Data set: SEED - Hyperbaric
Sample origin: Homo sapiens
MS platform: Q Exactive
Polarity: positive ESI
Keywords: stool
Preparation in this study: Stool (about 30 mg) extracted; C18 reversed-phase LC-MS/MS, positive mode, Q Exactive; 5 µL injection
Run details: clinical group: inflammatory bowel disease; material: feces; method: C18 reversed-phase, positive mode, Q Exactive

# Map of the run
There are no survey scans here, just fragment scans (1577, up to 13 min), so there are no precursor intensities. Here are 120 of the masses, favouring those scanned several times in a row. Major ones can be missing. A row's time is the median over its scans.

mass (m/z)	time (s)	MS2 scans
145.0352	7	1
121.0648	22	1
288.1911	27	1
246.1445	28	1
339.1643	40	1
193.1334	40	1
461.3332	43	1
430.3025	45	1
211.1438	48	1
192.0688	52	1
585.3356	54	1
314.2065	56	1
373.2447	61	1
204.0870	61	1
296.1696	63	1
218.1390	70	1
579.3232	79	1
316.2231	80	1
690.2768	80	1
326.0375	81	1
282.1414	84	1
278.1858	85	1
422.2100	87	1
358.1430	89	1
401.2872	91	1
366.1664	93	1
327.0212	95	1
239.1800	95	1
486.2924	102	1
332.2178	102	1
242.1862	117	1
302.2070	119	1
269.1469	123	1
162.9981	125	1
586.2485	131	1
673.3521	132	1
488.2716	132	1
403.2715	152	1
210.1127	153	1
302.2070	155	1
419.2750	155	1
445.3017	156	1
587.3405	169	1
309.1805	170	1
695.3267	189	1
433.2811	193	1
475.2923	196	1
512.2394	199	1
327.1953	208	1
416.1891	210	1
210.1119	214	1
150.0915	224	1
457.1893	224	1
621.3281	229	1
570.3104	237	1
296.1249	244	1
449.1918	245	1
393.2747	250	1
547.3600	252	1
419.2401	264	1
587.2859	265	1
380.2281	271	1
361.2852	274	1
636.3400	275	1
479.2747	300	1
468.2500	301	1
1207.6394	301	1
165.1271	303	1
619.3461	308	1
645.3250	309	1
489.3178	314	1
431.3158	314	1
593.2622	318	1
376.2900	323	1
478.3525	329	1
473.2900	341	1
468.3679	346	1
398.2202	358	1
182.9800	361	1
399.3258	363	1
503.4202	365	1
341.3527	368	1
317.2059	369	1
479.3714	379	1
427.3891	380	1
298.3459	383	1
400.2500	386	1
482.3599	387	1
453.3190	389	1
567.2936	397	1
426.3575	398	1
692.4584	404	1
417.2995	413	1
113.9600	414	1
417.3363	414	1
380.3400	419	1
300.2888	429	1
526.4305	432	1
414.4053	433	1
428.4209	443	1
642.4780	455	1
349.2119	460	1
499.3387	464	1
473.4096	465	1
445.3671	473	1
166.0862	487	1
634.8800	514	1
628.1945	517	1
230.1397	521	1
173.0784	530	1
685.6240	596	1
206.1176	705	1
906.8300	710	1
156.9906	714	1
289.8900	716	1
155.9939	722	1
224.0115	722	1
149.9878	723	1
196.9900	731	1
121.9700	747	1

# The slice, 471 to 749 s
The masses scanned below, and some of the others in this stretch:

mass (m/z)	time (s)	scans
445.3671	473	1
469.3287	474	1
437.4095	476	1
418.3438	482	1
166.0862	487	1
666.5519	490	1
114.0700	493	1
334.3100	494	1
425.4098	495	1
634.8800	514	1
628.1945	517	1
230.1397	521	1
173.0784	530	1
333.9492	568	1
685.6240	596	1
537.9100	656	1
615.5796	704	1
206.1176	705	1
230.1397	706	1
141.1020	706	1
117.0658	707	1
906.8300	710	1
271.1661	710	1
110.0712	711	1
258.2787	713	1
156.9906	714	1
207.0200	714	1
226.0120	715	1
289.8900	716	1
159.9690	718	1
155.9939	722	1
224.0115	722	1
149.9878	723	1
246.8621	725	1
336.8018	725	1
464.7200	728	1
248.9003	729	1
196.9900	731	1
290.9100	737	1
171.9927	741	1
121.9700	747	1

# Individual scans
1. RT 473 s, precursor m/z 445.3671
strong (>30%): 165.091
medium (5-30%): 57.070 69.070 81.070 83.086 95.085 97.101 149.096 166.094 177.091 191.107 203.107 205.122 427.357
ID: Composition C29H49O3+; not identified further. Class: Prenol lipids.
Annotated peaks: m/z 57.070 C4H9+; m/z 69.070 C5H9+; m/z 81.070 C6H9+; m/z 83.086 C6H11+; m/z 95.085 C7H11+; m/z 97.101 C7H13+; m/z 149.096 C10H13O+; m/z 165.091 C10H13O2+; m/z 177.091 C11H13O2+; m/z 191.107 C12H15O2+; m/z 203.107 C13H15O2+; m/z 205.122 C13H17O2+; m/z 427.357 C29H47O2+ loss of H2O

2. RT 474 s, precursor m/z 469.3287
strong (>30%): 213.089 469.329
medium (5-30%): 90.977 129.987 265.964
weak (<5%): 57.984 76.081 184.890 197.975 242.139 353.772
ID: Best ion formula, uncertain: C28H46NaO4+.
Annotated peaks: m/z 213.089 C12H14NaO2+; m/z 469.329 C28H46NaO4+ (precursor)

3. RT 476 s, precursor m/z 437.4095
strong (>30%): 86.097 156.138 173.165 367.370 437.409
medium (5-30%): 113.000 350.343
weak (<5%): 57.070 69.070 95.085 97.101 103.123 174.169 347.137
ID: Candidate ion formulas, none certain: C27H53N2O2+ 0.70. If right, neutral C27H52N2O2, [M+H]+. Under C27H53N2O2+: assigned product ions: 367.370 C23H47N2O+, 350.343 C23H44NO+, 173.165 C9H21N2O+, 156.138 C9H18NO+, 97.101 C7H13+, 86.097 C5H12N+.

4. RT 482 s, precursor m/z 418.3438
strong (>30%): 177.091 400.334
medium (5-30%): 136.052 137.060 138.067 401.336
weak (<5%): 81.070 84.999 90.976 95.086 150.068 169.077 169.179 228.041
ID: Losses from the precursor: H2O to 400.334. Candidate ion formulas, none certain: C23H49NO3P+ 0.29; C25H44N3O2+ 0.16.

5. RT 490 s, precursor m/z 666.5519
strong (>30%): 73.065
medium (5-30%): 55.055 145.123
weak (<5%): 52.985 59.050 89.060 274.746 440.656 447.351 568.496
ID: Candidate ion formulas, none certain: C36H76NO9+ 0.78. If right, neutral C36H72O9, [M+NH4]+. Under C36H76NO9+: fragment formulas: 145.123 C8H17O2+, 73.065 C4H9O+, 55.055 C4H7+.

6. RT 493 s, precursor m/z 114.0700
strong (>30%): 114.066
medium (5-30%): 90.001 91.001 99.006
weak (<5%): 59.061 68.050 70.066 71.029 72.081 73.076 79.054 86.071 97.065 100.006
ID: No annotation.

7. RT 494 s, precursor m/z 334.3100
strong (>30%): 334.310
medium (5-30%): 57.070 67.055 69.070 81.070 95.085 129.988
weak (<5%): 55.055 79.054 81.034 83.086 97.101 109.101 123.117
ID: Composition C22H40NO+; not identified further. Class: Fatty Acyls.
Annotated peaks: m/z 55.055 C4H7+; m/z 57.070 C4H9+; m/z 67.055 C5H7+; m/z 69.070 C5H9+; m/z 79.054 C6H7+; m/z 81.034 C5H5O+; m/z 81.070 C6H9+; m/z 83.086 C6H11+; m/z 95.085 C7H11+; m/z 97.101 C7H13+; m/z 109.101 C8H13+; m/z 123.117 C9H15+; m/z 334.310 C22H40NO+ (precursor)

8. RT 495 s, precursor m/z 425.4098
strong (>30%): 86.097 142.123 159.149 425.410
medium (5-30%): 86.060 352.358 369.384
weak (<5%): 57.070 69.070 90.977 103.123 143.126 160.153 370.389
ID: C26H53N2O2+; most likely C26H52N2O2 as [M+H]+. No structure assigned. Class: Carboxylic acids and derivatives.
Possible structures for C26H52N2O2 [M+H]+ (probability): CCCCCCCCCCCCCCCCCC(=O)NCCCCCNC(=O)CC (in silico) 12%; other 88%
Annotated peaks: m/z 86.060 C4H8NO+; m/z 86.097 C5H12N+; m/z 142.123 C8H16NO+; m/z 159.149 C8H19N2O+; m/z 352.358 C23H46NO+ loss of C3H7NO; m/z 369.384 C23H49N2O+ loss of C3H4O; m/z 425.410 C26H53N2O2+ (precursor)

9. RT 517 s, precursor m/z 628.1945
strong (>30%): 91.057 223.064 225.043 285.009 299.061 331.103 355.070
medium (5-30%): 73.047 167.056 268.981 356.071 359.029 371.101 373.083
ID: Reads as siloxane background ion.

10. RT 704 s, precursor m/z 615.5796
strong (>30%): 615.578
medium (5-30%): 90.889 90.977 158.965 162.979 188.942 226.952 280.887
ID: Reads as inorganic or metal-containing ion.

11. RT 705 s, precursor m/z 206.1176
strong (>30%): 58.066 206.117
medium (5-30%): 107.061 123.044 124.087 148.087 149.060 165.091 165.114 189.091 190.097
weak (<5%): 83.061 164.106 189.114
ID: Composition C12H16NO2+; not identified further.
Annotated peaks: m/z 58.066 C3H8N+; m/z 123.044 C7H7O2+ loss of C5H9N; m/z 149.060 C9H9O2+ loss of C3H7N; m/z 164.106 C10H14NO+ loss of C2H2O; m/z 165.091 C10H13O2+ loss of C2H3N; m/z 189.091 C12H13O2+ loss of NH3; m/z 189.114 C12H15NO+•; m/z 206.117 C12H16NO2+ (precursor)

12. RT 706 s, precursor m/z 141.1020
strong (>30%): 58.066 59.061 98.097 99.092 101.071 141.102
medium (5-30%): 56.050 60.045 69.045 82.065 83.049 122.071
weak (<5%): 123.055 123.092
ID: Composition C7H13N2O+; not identified further.
Annotated peaks: m/z 56.050 C3H6N+ loss of C4H7NO; m/z 58.066 C3H8N+ loss of C4H5NO; m/z 59.061 C2H7N2+ loss of C5H6O; m/z 60.045 C2H6NO+ loss of C5H7N; m/z 69.045 C3H5N2+ loss of C4H8O; m/z 82.065 C5H8N+ loss of C2H5NO; m/z 83.049 C5H7O+ loss of C2H6N2; m/z 98.097 C6H12N+ loss of HNCO; m/z 99.092 C5H11N2+ loss of C2H2O; m/z 101.071 C4H9N2O+ loss of C3H4; m/z 123.092 C7H11N2+ loss of H2O; m/z 141.102 C7H13N2O+ (precursor)

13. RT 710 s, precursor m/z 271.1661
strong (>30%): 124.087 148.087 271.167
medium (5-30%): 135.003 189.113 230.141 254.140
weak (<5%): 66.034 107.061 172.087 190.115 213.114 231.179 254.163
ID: Best ion formula, uncertain: C14H19N6+.
Annotated peaks: m/z 66.034 C4H4N+; m/z 124.087 C6H10N3+; m/z 148.087 C8H10N3+; m/z 172.087 C10H10N3+ loss of C4H9N3; m/z 189.113 C10H13N4+ loss of C4H6N2; m/z 213.114 C12H13N4+ loss of C2H6N2; m/z 230.141 C12H16N5+ loss of C2H3N; m/z 254.140 C14H16N5+ loss of NH3; m/z 271.167 C14H19N6+ (precursor)

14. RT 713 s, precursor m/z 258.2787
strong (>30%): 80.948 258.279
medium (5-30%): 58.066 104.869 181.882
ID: Best ion formula, uncertain: C16H36NO+.

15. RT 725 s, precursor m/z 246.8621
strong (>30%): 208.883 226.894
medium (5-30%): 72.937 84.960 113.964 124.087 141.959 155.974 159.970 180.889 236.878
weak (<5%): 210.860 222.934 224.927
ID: Reads as inorganic or metal-containing ion.

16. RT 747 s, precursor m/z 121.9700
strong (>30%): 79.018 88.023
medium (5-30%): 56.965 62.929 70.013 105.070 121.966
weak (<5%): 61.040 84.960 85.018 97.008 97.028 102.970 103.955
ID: No confident match or formula.

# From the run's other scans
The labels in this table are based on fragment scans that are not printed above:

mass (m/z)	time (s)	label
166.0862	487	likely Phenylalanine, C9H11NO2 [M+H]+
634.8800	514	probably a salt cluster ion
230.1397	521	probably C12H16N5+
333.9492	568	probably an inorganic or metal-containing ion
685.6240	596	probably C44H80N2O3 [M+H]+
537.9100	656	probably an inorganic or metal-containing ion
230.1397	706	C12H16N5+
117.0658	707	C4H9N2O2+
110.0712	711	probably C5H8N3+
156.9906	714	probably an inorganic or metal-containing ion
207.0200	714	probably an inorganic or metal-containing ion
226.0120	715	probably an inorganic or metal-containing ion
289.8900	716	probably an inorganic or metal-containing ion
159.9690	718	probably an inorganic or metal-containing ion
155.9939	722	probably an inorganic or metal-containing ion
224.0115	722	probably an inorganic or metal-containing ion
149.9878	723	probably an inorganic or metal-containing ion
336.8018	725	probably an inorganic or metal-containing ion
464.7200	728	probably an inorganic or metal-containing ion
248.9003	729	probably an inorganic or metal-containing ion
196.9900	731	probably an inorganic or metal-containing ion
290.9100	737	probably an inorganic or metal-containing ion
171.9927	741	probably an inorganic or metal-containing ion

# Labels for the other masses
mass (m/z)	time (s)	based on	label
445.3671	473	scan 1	C29H49O3+
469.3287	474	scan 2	tentatively C28H46NaO4+
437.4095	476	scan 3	unassigned
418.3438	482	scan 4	unassigned
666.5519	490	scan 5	unassigned
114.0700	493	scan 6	unassigned
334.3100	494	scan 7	C22H40NO+
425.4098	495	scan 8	probably C26H52N2O2 [M+H]+
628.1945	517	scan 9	probably a siloxane background ion
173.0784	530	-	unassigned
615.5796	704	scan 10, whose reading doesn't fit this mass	unassigned
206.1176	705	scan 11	C12H16NO2+
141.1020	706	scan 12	C7H13N2O+
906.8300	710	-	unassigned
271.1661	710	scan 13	tentatively C14H19N6+
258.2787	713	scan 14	tentatively C16H36NO+
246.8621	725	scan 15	probably an inorganic or metal-containing ion
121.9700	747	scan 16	unassigned